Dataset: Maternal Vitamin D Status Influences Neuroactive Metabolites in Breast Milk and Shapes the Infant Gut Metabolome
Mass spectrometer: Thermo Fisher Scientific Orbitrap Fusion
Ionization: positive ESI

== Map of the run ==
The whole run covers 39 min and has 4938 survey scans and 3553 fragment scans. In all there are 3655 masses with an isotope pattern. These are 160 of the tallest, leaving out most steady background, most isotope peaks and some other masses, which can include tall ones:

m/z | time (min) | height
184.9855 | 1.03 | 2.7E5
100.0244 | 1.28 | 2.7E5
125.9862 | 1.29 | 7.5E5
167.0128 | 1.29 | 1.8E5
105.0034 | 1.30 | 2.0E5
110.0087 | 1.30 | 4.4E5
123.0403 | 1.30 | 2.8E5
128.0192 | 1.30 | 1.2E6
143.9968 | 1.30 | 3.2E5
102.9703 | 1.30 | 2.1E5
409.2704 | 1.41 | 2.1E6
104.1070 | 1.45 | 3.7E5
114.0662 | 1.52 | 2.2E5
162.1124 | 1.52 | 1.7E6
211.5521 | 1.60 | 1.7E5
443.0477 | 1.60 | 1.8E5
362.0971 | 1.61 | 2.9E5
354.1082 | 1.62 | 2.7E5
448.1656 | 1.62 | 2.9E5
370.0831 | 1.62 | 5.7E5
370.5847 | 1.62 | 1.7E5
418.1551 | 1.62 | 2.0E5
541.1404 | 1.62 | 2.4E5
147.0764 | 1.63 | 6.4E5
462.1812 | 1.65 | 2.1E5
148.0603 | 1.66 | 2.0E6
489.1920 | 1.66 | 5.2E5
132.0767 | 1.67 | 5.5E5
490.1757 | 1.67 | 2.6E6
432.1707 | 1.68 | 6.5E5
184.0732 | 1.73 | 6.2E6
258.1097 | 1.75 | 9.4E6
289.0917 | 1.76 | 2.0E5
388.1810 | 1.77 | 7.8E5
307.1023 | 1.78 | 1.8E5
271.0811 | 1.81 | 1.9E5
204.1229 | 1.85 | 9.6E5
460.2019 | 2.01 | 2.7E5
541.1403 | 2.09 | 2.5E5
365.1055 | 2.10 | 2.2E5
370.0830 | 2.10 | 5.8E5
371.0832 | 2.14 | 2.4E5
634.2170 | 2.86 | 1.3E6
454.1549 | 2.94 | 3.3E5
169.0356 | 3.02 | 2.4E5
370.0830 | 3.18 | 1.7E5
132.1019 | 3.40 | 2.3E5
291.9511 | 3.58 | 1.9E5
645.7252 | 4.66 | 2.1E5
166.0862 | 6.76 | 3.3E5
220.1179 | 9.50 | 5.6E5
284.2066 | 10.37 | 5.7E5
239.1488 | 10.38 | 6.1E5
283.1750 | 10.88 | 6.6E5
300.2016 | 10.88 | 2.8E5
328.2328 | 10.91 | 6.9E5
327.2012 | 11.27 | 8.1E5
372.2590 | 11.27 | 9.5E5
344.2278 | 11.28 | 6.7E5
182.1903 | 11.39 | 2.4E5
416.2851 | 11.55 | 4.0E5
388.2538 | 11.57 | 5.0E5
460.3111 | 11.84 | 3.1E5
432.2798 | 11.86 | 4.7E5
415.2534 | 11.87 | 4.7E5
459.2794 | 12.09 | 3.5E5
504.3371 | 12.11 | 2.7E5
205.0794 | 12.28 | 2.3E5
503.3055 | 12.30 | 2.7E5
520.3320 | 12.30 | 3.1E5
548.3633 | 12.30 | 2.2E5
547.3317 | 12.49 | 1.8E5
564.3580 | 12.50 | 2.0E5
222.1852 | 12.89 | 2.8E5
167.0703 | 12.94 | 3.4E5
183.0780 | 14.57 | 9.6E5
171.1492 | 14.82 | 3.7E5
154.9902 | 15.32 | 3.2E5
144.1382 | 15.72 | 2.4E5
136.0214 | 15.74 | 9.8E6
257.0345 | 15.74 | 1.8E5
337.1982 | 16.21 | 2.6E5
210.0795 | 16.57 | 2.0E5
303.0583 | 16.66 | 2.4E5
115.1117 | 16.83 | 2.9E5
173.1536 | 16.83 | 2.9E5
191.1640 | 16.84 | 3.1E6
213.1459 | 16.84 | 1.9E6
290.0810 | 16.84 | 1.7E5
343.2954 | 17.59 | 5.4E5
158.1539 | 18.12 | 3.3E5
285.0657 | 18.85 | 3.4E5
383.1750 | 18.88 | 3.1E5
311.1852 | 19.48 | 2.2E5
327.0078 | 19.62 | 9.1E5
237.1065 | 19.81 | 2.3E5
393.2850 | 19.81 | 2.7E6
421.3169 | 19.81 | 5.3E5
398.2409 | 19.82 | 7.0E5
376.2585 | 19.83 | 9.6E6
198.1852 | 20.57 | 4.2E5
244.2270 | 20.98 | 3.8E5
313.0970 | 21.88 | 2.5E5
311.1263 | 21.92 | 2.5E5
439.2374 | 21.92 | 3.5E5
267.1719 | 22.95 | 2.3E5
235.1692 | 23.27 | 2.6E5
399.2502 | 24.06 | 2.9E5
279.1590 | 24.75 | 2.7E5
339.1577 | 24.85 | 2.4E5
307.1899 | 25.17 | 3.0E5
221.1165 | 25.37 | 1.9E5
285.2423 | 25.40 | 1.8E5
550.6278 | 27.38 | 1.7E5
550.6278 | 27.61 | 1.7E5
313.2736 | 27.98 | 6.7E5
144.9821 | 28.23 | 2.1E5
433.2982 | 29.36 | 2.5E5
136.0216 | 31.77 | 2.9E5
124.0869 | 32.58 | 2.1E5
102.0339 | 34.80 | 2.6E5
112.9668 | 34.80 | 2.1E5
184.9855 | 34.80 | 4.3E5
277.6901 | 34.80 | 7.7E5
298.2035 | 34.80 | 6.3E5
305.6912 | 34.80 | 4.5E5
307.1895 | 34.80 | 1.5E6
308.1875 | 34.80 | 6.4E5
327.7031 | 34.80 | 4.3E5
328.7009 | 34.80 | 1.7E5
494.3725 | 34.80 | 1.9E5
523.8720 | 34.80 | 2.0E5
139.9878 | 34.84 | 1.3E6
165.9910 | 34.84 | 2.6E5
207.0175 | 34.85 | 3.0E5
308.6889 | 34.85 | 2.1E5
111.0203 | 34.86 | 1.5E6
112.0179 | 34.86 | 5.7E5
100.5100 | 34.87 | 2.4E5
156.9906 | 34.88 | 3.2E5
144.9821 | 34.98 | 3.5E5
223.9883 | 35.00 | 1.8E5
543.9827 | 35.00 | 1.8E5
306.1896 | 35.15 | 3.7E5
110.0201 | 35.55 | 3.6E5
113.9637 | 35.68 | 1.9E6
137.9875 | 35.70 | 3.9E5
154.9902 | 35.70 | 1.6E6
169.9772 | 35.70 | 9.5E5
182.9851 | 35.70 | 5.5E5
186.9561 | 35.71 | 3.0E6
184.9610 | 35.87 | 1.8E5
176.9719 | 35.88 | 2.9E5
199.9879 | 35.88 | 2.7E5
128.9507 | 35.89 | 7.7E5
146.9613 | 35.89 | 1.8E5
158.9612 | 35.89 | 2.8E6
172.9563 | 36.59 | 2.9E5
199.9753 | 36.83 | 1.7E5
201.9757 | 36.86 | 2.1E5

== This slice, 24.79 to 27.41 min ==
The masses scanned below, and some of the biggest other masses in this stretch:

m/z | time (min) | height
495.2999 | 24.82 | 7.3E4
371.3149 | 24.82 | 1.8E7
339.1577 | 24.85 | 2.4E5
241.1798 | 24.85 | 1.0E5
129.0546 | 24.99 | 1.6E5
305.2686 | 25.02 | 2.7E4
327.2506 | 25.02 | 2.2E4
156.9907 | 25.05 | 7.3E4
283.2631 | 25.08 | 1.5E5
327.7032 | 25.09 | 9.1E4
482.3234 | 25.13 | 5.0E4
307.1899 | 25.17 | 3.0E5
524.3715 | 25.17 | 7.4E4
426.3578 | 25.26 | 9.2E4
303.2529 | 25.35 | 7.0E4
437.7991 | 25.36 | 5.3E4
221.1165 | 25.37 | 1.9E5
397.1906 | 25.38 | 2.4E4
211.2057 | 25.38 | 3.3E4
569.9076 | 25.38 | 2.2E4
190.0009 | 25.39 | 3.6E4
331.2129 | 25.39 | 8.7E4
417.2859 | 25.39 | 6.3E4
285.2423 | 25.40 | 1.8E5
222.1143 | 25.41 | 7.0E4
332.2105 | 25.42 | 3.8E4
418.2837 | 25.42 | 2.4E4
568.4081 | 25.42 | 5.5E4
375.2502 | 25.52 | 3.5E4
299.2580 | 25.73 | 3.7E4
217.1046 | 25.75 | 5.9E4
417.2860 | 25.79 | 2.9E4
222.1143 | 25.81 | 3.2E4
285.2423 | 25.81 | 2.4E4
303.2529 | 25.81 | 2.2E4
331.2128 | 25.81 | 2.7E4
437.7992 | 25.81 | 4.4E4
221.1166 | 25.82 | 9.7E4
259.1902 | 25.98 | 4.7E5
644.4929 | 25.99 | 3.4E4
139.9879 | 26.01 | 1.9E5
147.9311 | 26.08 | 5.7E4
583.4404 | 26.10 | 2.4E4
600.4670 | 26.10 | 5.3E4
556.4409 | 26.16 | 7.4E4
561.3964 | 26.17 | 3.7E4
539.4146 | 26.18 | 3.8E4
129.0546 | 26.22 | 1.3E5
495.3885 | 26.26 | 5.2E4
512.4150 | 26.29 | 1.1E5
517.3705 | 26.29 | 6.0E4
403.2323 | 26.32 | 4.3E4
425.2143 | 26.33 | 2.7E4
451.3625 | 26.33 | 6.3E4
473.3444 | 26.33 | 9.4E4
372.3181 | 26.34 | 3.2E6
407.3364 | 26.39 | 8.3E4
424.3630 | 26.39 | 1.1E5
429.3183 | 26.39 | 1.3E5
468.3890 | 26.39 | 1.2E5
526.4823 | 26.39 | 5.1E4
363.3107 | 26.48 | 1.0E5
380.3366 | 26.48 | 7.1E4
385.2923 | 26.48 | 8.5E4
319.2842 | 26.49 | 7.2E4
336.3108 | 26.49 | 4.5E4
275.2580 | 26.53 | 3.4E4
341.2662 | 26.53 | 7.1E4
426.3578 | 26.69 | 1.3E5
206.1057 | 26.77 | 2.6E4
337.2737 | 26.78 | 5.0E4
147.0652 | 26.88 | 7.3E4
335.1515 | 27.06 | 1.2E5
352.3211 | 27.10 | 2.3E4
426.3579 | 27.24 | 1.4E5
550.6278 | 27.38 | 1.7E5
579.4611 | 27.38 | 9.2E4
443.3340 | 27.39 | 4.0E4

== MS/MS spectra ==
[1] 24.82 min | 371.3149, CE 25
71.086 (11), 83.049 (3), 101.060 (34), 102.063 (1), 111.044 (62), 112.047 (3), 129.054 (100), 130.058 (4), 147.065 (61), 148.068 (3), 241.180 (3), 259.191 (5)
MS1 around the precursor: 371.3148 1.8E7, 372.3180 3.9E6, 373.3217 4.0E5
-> Di(2-ethylhexyl) adipate, C22H42O4, [M+H]+, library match (level 2). SMILES CCCCC(CC)COC(=O)CCCCC(=O)OCC(CC)CCCC. Class: Lipids and lipid-like molecules / Fatty Acyls.
Assigned peaks: 71.086: C5H11+ | 83.049: C5H7O+ | 101.060: C5H9O2+ | 111.044: C6H7O2+ | 129.054: C6H9O3+ | 147.065: C6H11O4+ | 241.180: C14H25O3+ (piece *C(=O)CCCCC(=O)OCC(CC)CCCC) | 259.191: C14H27O4+ (piece *OC(=O)CCCCC(=O)OCC(CC)CCCC)

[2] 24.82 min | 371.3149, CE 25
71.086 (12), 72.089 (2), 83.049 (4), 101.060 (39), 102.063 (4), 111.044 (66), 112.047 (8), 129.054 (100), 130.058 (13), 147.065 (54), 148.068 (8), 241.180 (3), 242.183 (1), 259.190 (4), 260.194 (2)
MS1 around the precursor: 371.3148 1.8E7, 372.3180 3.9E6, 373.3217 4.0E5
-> C22H42O4, seen as [M+H]+. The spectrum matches Di(2-ethylhexyl) adipate, CCCCC(CC)COC(=O)CCCCC(=O)OCC(CC)CCCC (MSI level 2). Compound class: Lipids and lipid-like molecules / Fatty Acyls.
Assigned peaks: 71.086: C5H11+ | 83.049: C5H7O+ | 101.060: C5H9O2+ | 111.044: C6H7O2+ | 129.054: C6H9O3+ | 147.065: C6H11O4+ | 241.180: C14H25O3+ (piece *C(=O)CCCCC(=O)OCC(CC)CCCC) | 259.190: C14H27O4+ (piece *OC(=O)CCCCC(=O)OCC(CC)CCCC)

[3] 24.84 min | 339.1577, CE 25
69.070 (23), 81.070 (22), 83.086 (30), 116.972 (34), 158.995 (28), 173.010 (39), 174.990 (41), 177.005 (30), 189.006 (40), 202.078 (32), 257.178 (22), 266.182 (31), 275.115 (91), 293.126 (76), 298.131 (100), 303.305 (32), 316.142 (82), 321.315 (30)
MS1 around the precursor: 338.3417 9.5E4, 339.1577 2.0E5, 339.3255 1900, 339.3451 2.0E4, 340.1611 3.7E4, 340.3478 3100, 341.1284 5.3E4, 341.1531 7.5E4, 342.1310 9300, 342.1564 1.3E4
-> Fragments with one fitting formula: 83.086 C6H11+, 81.070 C6H9+, 69.070 C5H9+.

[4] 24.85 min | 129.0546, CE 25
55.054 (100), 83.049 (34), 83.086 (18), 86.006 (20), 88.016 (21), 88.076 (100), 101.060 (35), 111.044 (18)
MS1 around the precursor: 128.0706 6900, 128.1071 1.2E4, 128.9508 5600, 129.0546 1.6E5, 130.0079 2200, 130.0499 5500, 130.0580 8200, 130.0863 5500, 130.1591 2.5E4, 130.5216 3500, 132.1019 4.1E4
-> Ion formula C6H9O3+; adduct and structure open. May be an in-source fragment. (p = 0.99).
Assigned peaks: 55.054: C4H7+ loss of C2H2O3 | 83.049: C5H7O+ loss of CH2O2 | 101.060: C5H9O2+ loss of CO | 111.044: C6H7O2+ loss of H2O

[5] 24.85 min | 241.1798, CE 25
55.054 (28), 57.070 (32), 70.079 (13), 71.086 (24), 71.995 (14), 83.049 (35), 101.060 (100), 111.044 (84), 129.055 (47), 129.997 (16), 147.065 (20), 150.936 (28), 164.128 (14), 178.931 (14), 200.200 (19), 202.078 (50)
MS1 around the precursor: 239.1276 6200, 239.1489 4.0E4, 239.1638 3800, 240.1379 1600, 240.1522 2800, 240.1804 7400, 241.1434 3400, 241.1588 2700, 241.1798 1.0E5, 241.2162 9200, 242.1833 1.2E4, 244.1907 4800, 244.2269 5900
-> Ion formula C14H25O3+; adduct and structure open. (p = 0.99).
Assigned peaks: 55.054: C4H7+ loss of C10H18O3 | 57.070: C4H9+ loss of C10H16O3 | 71.086: C5H11+ loss of C9H14O3 | 83.049: C5H7O+ loss of C9H18O2 | 101.060: C5H9O2+ loss of C9H16O | 111.044: C6H7O2+ loss of C8H18O | 129.055: C6H9O3+ loss of C8H16

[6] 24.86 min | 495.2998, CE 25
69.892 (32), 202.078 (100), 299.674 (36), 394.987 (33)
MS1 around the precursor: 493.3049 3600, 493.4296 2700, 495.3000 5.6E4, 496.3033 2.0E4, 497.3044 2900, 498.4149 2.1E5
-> [M]+ of C33H39N2O2, probably Cc1ccc(-c2ccc3c(c2)C=C(C(=O)Nc2ccc(C[N+](C)(C)C4CCOCC4)cc2)CCC3)cc1. Much of the strong signal is not assigned to this ion.

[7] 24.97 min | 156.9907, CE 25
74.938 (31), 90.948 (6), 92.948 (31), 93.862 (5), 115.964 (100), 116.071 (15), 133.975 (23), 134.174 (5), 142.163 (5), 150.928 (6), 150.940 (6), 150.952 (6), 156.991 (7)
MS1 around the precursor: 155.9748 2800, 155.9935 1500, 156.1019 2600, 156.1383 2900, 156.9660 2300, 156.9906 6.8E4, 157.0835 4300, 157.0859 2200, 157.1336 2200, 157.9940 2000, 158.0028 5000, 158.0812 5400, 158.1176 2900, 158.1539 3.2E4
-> Likely inorganic or metal-containing ion. (p = 0.80)

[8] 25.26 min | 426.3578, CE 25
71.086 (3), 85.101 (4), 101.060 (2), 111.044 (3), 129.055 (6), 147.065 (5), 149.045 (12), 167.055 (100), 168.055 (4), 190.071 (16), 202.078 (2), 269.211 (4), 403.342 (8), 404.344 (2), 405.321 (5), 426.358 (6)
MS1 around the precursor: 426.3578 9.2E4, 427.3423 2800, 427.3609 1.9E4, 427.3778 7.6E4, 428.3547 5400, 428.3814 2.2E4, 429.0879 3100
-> Likely siloxane background ion. (p = 0.95)

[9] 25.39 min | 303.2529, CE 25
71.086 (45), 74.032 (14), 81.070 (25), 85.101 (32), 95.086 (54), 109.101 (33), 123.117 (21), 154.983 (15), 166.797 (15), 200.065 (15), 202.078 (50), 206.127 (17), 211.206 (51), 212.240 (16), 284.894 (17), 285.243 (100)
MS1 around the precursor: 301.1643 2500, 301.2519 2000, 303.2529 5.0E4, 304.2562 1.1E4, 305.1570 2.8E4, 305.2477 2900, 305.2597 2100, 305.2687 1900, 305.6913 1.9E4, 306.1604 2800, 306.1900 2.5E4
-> A weak lead: MG 14:0, C17H34O4, [M+H]+. (p = 0.51).
Assigned peaks: 71.086: C5H11+ | 81.070: C6H9+ | 85.101: C6H13+ | 95.086: C7H11+ | 109.101: C8H13+ | 123.117: C9H15+ | 211.206: C14H27O+ loss of C3H8O3 | 285.243: C17H33O3+ loss of H2O

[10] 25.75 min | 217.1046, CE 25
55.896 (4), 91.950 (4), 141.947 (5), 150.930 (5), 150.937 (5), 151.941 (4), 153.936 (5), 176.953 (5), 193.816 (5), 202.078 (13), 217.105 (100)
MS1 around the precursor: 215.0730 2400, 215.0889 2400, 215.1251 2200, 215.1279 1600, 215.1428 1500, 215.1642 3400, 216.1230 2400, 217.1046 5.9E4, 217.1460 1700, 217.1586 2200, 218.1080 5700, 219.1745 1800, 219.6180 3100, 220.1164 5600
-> Likely inorganic or metal-containing ion. This scan alone may not settle the call. (p = 0.78)

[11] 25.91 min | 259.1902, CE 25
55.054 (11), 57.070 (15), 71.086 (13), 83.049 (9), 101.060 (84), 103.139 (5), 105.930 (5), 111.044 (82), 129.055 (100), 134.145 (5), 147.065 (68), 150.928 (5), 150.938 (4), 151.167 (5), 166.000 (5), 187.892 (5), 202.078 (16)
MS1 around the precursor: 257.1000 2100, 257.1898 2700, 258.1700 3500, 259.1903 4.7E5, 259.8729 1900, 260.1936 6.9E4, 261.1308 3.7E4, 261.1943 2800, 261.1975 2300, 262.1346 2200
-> [M+H]+ of C14H26O4; probably Mono(2-ethylhexyl) adipate, CCCCC(CC)COC(=O)CCCCC(=O)O or a near isomer. (p = 0.82). Class: Fatty Acyls.
Assigned peaks: 55.054: C4H7+ | 57.070: C4H9+ | 71.086: C5H11+ loss of C9H16O4 | 83.049: C5H7O+ loss of C9H20O3 | 101.060: C5H9O2+ loss of C9H18O2 | 111.044: C6H7O2+ | 129.055: C6H9O3+ loss of C8H18O | 147.065: C6H11O4+ loss of C8H16
Ranked candidates for C14H26O4 [M+H]+: Mono(2-ethylhexyl) adipate, CCCCC(CC)COC(=O)CCCCC(=O)O (20%) | Diisobutyl adipate, CC(C)COC(=O)CCCCC(=O)OCC(C)C (4%) | none of these (76%)

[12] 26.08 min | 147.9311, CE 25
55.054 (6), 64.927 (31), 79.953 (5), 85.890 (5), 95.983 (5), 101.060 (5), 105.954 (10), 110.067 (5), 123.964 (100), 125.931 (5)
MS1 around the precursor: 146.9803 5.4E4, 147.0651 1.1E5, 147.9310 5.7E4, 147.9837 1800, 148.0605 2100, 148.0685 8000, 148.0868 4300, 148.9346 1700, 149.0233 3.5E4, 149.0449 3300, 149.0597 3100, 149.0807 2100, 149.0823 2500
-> Unknown.

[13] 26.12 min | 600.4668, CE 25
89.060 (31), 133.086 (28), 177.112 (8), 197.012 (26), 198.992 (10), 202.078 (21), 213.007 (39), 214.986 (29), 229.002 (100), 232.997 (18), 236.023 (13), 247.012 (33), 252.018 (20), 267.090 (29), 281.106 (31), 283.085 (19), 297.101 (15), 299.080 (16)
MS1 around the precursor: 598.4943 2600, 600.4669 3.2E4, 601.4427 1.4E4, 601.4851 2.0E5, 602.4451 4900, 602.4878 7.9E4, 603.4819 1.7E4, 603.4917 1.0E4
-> Ion formula probably C30H66NO10+. The call may need more than this one scan.

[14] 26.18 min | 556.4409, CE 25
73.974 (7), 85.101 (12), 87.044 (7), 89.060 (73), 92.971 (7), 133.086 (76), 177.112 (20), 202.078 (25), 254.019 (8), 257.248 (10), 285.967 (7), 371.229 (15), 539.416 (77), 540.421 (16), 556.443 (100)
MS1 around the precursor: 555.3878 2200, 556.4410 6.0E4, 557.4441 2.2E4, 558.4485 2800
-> [M+NH4]+ of C28H58O9; a weak lead is Octaethylene glycol monododecyl ether, CCCCCCCCCCCCOCCOCCOCCOCCOCCOCCOCCOCCO or something close to it. (p = 0.54). Class: Organooxygen compounds.
Assigned peaks: 85.101: C6H13+ | 87.044: C4H7O2+ | 89.060: C4H9O2+ | 133.086: C6H13O3+ | 177.112: C8H17O4+ | 257.248: C16H33O2+ | 539.416: C28H59O9+ loss of NH3 | 556.443: C28H62NO9+ (precursor)

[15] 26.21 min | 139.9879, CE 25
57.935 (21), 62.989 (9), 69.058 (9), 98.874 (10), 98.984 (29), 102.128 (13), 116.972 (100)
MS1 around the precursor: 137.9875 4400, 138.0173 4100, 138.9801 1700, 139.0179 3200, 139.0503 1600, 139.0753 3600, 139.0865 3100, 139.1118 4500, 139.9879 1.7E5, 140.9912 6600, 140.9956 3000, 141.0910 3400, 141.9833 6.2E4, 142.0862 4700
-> Likely inorganic or metal-containing ion. (p = 0.80)

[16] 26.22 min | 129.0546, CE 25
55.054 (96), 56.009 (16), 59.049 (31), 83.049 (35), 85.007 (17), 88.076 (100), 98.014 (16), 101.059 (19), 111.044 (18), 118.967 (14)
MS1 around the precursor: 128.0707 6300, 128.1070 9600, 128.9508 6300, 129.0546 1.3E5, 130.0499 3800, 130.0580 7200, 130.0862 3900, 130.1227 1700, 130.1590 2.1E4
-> Ion formula C6H9O3+; adduct and structure open. (p = 0.99).
Assigned peaks: 55.054: C4H7+ loss of C2H2O3 | 59.049: C3H7O+ loss of C3H2O2 | 83.049: C5H7O+ loss of CH2O2 | 101.059: C5H9O2+ loss of CO | 111.044: C6H7O2+ loss of H2O

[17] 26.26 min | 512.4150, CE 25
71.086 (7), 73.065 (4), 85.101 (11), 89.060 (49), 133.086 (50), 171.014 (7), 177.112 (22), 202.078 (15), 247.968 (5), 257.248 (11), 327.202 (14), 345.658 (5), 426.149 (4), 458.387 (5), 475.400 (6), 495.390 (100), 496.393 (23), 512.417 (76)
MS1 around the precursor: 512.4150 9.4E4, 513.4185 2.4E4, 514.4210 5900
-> [M+NH4]+ of C26H54O8; a weak lead is Dodecylheptaglycol, CCCCCCCCCCCCOCCOCCOCCOCCOCCOCCOCCO or something close to it. (p = 0.52). Class: Organooxygen compounds.
Assigned peaks: 71.086: C5H11+ | 73.065: C4H9O+ | 85.101: C6H13+ | 89.060: C4H9O2+ | 133.086: C6H13O3+ | 177.112: C8H17O4+ | 257.248: C16H33O2+ | 327.202: C14H31O8+ loss of C12H27N | 495.390: C26H55O8+ loss of NH3 | 512.417: C26H58NO8+ (precursor)
Ranked candidates for C26H54O8 [M+NH4]+: Dodecylheptaglycol, CCCCCCCCCCCCOCCOCCOCCOCCOCCOCCOCCO (39%) | none of these (61%)

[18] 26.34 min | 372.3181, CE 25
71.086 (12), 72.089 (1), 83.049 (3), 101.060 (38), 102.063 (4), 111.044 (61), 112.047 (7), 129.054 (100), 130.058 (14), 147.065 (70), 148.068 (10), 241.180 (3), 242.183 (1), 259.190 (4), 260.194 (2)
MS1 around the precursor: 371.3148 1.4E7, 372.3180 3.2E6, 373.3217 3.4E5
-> Fragments with one fitting formula: 129.054 C6H9O3+, 111.044 C6H7O2+, 101.060 C5H9O2+, 71.086 C5H11+.

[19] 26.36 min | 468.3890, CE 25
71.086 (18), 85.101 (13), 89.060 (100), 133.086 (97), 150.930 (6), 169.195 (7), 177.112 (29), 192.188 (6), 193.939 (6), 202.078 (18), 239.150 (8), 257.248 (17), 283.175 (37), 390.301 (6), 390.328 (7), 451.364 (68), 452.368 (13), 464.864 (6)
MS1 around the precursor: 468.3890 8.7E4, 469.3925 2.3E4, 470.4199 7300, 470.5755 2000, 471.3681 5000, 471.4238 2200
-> [M+NH4]+ of C24H50O7; a weak lead is Hexaethylene glycol monododecyl ether, CCCCCCCCCCCCOCCOCCOCCOCCOCCOCCO or something close to it. (p = 0.63). Class: Organooxygen compounds.
Assigned peaks: 71.086: C5H11+ | 85.101: C6H13+ | 169.195: C12H25+ | 239.150: C10H23O6+ | 257.248: C16H33O2+ | 283.175: C12H27O7+ loss of C12H27N | 451.364: C24H51O7+ loss of NH3

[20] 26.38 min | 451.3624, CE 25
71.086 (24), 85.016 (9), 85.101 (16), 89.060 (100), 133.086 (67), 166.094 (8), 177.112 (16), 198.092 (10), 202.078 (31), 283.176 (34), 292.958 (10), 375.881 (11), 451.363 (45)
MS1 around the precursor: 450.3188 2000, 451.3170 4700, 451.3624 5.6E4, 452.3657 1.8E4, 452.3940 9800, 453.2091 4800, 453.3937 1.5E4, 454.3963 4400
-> Likely formula C24H50O7 ([M+H]+, ion C24H51O7+). (p = 0.90). Class: Organooxygen compounds.
Assigned peaks: 71.086: C5H11+ | 85.101: C6H13+ | 283.176: C12H27O7+ loss of C12H24 | 451.363: C24H51O7+ (precursor)
Ranked candidates for C24H50O7 [M+H]+: Hexaethylene glycol monododecyl ether, CCCCCCCCCCCCOCCOCCOCCOCCOCCOCCO (28%) | CCCCCCCCCCC(C)OCCOCCOCCOCCOCCOCCO (in silico) (6%) | none of these (66%)

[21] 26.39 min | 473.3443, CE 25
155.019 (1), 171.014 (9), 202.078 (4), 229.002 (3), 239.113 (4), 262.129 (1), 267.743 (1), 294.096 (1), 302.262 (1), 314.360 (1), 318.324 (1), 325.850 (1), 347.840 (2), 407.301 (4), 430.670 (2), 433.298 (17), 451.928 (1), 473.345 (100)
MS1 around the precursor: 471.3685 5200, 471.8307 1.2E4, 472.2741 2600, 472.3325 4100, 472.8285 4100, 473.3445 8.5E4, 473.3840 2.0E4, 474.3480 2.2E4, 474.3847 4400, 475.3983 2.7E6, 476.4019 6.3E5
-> Elutes with scan 20, and together they fit one molecule, C24H50O7, as [M+H]+ there and [M+Na]+ here. The ion is then C24H50NaO7+.

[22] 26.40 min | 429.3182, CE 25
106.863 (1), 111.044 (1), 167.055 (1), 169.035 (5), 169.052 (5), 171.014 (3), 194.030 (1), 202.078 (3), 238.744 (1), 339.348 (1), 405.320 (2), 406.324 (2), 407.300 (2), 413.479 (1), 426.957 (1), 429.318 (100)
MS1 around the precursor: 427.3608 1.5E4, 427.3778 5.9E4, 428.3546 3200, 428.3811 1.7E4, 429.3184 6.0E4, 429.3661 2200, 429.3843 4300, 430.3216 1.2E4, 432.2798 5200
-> Ion formula C22H46NaO6+; adduct and structure open. Another ion of the same compound would help confirm this.

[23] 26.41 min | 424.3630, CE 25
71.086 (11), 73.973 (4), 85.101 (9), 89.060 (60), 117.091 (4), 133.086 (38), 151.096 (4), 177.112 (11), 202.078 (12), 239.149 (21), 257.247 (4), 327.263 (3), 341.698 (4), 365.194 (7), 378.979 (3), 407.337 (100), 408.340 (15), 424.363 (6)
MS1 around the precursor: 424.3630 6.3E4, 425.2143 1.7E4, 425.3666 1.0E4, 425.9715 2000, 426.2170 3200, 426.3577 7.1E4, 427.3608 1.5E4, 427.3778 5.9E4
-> Appears at about the same time as scan 22, and together they fit one molecule, C22H46O6, as [M+Na]+ there and [M+NH4]+ here. [M+NH4]+ of C22H46O6; probably Laureth-5, CCCCCCCCCCCCOCCOCCOCCOCCOCCO or a near isomer. (p = 0.72). Class: Organooxygen compounds.
Assigned peaks: 71.086: C5H11+ | 85.101: C6H13+ | 239.149: C10H23O6+ loss of C12H27N | 407.337: C22H47O6+ loss of NH3 | 424.363: C22H50NO6+ (precursor)

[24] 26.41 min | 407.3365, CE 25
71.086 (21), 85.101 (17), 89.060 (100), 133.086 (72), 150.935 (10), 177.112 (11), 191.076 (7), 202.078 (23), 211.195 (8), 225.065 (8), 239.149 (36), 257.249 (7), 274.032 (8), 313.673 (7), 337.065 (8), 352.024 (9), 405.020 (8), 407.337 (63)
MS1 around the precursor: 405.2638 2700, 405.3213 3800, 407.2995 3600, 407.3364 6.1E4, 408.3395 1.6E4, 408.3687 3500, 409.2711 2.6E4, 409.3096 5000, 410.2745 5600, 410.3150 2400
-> Appears at about the same time as scan 23, and together they fit one molecule, C22H46O6, as [M+NH4]+ there and [M+H]+ here. [M+H]+ of C22H46O6. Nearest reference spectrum Laureth-5, CCCCCCCCCCCCOCCOCCOCCOCCOCCO; the fit is partial, so an isomer is as likely. Branching and double-bond position are not determined by this spectrum. Class: Organic oxygen compounds > Organooxygen compounds.
Assigned peaks: 71.086: C5H11+ | 85.101: C6H13+ | 239.149: C10H23O6+ loss of C12H24 | 407.337: C22H47O6+ (precursor)

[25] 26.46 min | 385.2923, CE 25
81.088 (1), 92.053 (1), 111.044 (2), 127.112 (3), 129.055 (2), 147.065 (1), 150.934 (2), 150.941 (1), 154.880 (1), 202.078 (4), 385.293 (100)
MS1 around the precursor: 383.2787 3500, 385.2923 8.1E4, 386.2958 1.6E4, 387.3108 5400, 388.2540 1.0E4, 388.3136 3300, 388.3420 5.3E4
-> Ion formula C20H42NaO5+; adduct and structure open. Another ion of the same compound would help confirm this.

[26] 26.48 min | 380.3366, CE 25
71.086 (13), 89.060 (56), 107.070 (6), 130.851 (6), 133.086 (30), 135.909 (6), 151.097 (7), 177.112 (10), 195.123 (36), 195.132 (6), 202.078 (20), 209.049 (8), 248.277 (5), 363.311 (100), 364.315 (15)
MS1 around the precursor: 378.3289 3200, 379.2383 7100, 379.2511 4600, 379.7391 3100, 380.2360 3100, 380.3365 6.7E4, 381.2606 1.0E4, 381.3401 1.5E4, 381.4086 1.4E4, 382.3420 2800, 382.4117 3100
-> Elutes with scan 25, and the two masses fit one molecule, C20H42O5, as [M+Na]+ there and [M+NH4]+ here. [M+NH4]+ of C20H42O5; probably 3,6,9,12-Tetraoxatetracosan-1-ol, CCCCCCCCCCCCOCCOCCOCCOCCO or a near isomer. (p = 0.81). Class: Organooxygen compounds.
Assigned peaks: 71.086: C5H11+ | 107.070: C4H11O3+ | 151.097: C6H15O4+ | 195.123: C8H19O5+ loss of C12H27N | 363.311: C20H43O5+ loss of NH3

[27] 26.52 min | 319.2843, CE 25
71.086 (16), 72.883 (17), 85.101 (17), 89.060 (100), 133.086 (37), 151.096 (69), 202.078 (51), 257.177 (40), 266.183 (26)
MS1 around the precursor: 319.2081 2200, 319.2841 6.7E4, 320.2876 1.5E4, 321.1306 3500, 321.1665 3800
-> [M+H]+ of C18H38O4; a weak lead is Triethylene Glycol Monododecyl Ether, CCCCCCCCCCCCOCCOCCOCCO or something close to it. (p = 0.52). Class: Organooxygen compounds.
Assigned peaks: 71.086: C5H11+ | 85.101: C6H13+ | 151.096: C6H15O4+ loss of C12H24

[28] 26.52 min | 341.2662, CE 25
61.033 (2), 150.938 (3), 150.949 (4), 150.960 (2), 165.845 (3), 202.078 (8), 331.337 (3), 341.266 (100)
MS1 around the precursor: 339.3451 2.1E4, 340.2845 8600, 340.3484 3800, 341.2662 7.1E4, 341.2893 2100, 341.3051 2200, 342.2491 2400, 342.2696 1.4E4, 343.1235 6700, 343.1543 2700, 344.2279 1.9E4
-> Appears at about the same time as scan 27, and together they fit one molecule, C18H38O4, as [M+H]+ there and [M+Na]+ here. The ion is then C18H38NaO4+.

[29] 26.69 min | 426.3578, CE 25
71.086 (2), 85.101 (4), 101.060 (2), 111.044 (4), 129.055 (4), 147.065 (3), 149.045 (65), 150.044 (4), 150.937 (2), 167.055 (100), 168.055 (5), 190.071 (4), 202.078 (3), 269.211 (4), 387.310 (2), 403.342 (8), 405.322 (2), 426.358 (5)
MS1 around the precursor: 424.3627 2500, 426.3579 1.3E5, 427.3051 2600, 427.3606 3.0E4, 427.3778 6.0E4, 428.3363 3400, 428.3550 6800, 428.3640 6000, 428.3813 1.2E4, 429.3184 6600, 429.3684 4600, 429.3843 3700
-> Likely siloxane background ion. (p = 0.95)

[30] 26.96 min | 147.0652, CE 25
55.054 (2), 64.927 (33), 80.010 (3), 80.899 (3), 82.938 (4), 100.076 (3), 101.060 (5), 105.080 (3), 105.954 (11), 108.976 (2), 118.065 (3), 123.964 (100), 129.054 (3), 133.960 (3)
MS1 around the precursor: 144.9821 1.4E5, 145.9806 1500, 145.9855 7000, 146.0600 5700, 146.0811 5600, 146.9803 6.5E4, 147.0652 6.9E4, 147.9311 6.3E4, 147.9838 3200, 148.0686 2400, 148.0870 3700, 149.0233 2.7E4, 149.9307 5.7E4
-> Ion formula C6H11O4+; adduct and structure open. Much of the strong signal is not assigned to this ion.

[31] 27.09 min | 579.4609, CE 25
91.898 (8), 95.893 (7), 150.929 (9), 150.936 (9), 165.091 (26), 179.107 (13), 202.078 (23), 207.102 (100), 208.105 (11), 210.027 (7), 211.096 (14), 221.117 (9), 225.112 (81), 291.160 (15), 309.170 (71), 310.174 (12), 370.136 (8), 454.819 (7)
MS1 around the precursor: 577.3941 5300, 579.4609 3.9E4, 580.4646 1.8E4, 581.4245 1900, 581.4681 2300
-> Ion formula probably C35H63O6+. (p = 0.76).
Assigned peaks: 165.091: C10H13O2+ | 179.107: C11H15O2+ | 207.102: C12H15O3+ | 211.096: C11H15O4+ | 221.117: C13H17O3+ | 225.112: C12H17O4+ | 291.160: C17H23O4+ | 309.170: C17H25O5+
Ranked candidates for C35H64O7 [M+H-H2O]+: Annonacin, CCCCCCCCCCCCC(O)C1CCC(C(O)CCCCC(O)CCCCCC(O)CC2=CC(C)OC2=O)O1 (13%) | Goniothalamicin, CCCCCCCCCCCCCCC(O)C1CCC(C(O)CCC(O)CCCCCC(O)CC2=CC(C)OC2=O)O1 (4%) | none of these (83%)

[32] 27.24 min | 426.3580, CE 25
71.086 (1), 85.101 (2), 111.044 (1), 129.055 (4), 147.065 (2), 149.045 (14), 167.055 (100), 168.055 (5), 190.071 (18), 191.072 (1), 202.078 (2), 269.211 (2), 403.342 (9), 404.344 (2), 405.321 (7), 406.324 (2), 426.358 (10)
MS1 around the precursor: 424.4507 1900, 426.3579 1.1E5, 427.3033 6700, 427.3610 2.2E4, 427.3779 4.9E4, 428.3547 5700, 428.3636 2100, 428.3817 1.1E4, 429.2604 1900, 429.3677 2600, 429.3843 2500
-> Likely siloxane background ion. (p = 0.95)

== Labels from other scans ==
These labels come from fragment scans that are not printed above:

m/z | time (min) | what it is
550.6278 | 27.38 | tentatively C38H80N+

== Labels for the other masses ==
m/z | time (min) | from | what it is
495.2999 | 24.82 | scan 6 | likely Cc1ccc(-c2ccc3c(c2)C=C(C(=O)Nc2ccc(C[N+](C)(C)C4CCOCC4)cc2)CCC3)cc1, C33H39N2O2 [M]+ (the spectrum may be mixed)
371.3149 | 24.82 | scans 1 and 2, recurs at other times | putatively Di(2-ethylhexyl) adipate, C22H42O4 [M+H]+, usually a lab contaminant (perhaps background, or a peak's tail)
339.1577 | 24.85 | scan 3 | unlabelled
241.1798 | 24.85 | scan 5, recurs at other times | C14H25O3+ (perhaps background, or a peak's tail)
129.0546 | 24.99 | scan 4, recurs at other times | C6H9O3+ (perhaps background, or a peak's tail)
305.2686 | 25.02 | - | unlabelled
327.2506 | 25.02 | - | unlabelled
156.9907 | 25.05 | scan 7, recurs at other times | probably an inorganic or metal-containing ion (perhaps background, or a peak's tail)
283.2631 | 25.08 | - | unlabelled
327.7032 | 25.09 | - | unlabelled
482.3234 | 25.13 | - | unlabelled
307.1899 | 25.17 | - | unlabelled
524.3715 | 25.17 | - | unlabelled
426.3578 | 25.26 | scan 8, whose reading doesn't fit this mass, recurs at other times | unlabelled (perhaps background, or a peak's tail)
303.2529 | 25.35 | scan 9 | tentatively MG 14:0, C17H34O4 [M+H]+
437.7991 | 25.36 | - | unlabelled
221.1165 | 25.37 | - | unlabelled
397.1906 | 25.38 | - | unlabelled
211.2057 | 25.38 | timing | probably an in-source fragment of the molecule that gives 303.2529 (tentatively MG 14:0)
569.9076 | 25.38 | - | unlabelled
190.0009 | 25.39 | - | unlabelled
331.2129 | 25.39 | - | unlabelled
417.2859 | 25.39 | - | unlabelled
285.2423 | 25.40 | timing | probably [M+H-H2O]+ of the molecule that gives 303.2529 (tentatively MG 14:0)
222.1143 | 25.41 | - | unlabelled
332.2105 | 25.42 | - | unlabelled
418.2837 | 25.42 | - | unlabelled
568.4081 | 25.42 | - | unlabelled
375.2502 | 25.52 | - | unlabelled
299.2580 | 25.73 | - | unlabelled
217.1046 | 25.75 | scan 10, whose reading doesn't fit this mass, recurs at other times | unlabelled (perhaps background, or a peak's tail)
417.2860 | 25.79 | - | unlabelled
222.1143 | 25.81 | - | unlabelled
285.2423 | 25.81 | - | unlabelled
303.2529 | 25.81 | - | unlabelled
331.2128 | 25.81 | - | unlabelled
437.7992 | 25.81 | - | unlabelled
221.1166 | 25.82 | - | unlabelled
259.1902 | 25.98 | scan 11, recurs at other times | likely Mono(2-ethylhexyl) adipate or an isomer, C14H26O4 [M+H]+, usually a lab contaminant (perhaps background, or a peak's tail)
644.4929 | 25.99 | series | probably an ethoxylated polymer, one of a series with steps of C2H4O
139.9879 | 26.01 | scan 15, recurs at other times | probably an inorganic or metal-containing ion (perhaps background, or a peak's tail)
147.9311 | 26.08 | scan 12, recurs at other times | unlabelled (perhaps background, or a peak's tail)
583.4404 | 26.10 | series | probably an ethoxylated polymer, one of a series with steps of C2H4O
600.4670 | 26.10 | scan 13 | tentatively C30H66NO10+, in a PEG-type series, so probably a contaminant
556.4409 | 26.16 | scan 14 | tentatively Octaethylene glycol monododecyl ether or an isomer, C28H58O9 [M+NH4]+, usually a lab contaminant
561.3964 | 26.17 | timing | probably [M+Na]+ of the molecule that gives 556.4409 (tentatively Octaethylene glycol monododecyl ether or an isomer), usually a lab contaminant
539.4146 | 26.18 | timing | probably [M+H]+ of the molecule that gives 556.4409 (tentatively Octaethylene glycol monododecyl ether or an isomer), usually a lab contaminant
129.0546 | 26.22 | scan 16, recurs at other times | C6H9O3+ (perhaps background, or a peak's tail)
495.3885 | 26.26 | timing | probably [M+H]+ of the molecule that gives 512.4150 (tentatively Dodecylheptaglycol or an isomer), usually a lab contaminant
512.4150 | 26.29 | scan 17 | tentatively Dodecylheptaglycol or an isomer, C26H54O8 [M+NH4]+, usually a lab contaminant
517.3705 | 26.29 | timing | probably [M+Na]+ of the molecule that gives 512.4150 (tentatively Dodecylheptaglycol or an isomer), usually a lab contaminant
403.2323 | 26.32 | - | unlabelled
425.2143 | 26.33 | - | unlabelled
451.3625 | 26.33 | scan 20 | probably C24H50O7 [M+H]+, in a PEG-type series, so probably a contaminant
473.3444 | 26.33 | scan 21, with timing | probably [M+Na]+ of the molecule that gives 451.3625 (C24H50O7), in a PEG-type series, so probably a contaminant
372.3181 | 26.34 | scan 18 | unlabelled
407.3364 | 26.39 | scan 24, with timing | probably [M+H]+ of the molecule that gives 424.3630 (likely Laureth-5 or an isomer), usually a lab contaminant
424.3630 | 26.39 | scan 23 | likely Laureth-5 or an isomer, C22H46O6 [M+NH4]+, usually a lab contaminant
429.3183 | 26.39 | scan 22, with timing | probably [M+Na]+ of the molecule that gives 424.3630 (likely Laureth-5 or an isomer), usually a lab contaminant
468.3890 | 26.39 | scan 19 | tentatively Hexaethylene glycol monododecyl ether or an isomer, C24H50O7 [M+NH4]+, usually a lab contaminant
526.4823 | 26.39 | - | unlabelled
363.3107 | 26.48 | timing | probably [M+H]+ of the molecule that gives 380.3366 (likely 3,6,9,12-Tetraoxatetracosan-1-ol or an isomer), usually a lab contaminant
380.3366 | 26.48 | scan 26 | likely 3,6,9,12-Tetraoxatetracosan-1-ol or an isomer, C20H42O5 [M+NH4]+, usually a lab contaminant
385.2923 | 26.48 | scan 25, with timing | probably [M+Na]+ of the molecule that gives 380.3366 (likely 3,6,9,12-Tetraoxatetracosan-1-ol or an isomer), usually a lab contaminant
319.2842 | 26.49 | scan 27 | tentatively Triethylene Glycol Monododecyl Ether or an isomer, C18H38O4 [M+H]+, usually a lab contaminant
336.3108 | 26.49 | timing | probably [M+NH4]+ of the molecule that gives 319.2842 (tentatively Triethylene Glycol Monododecyl Ether or an isomer), usually a lab contaminant
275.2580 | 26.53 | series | probably an ethoxylated polymer, one of a series with steps of C2H4O
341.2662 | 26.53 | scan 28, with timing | probably [M+Na]+ of the molecule that gives 319.2842 (tentatively Triethylene Glycol Monododecyl Ether or an isomer), usually a lab contaminant
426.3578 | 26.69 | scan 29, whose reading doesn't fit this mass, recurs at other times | unlabelled (perhaps background, or a peak's tail)
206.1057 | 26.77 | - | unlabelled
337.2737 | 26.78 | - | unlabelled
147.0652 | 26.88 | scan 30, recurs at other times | probably C6H11O4+ (the spectrum may be mixed) (perhaps background, or a peak's tail)
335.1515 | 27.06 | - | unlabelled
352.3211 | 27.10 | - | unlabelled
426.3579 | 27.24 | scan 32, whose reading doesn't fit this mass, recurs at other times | unlabelled (perhaps background, or a peak's tail)
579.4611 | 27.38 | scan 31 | tentatively C35H63O6+
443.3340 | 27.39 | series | probably an ethoxylated polymer, one of a series with steps of C2H4O

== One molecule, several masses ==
- At 25.35 min, 3 masses probably come from one molecule, tentatively MG 14:0 (C17H34O4): 303.2529 [M+H]+, 285.2423 [M+H-H2O]+ and 211.2057 fragment.
- At 26.16 min, 3 masses probably come from one molecule, tentatively Octaethylene glycol monododecyl ether or an isomer (C28H58O9), usually a lab contaminant: 556.4409 [M+NH4]+, 539.4146 [M+H]+ and 561.3964 [M+Na]+.
- At 26.29 min, 3 masses probably come from one molecule, tentatively Dodecylheptaglycol or an isomer (C26H54O8), usually a lab contaminant: 512.4150 [M+NH4]+, 495.3885 [M+H]+ and 517.3705 [M+Na]+.
- At 26.33 min, 2 masses probably come from one molecule, C24H50O7, in a PEG-type series, so probably a contaminant: 451.3625 [M+H]+ and 473.3444 [M+Na]+.
- At 26.39 min, 3 masses probably come from one molecule, likely Laureth-5 or an isomer (C22H46O6), usually a lab contaminant: 424.3630 [M+NH4]+, 407.3364 [M+H]+ and 429.3183 [M+Na]+.
- At 26.48 min, 3 masses probably come from one molecule, likely 3,6,9,12-Tetraoxatetracosan-1-ol or an isomer (C20H42O5), usually a lab contaminant: 380.3366 [M+NH4]+, 363.3107 [M+H]+ and 385.2923 [M+Na]+.
- At 26.49 min, 3 masses probably come from one molecule, tentatively Triethylene Glycol Monododecyl Ether or an isomer (C18H38O4), usually a lab contaminant: 319.2842 [M+H]+, 341.2662 [M+Na]+ and 336.3108 [M+NH4]+.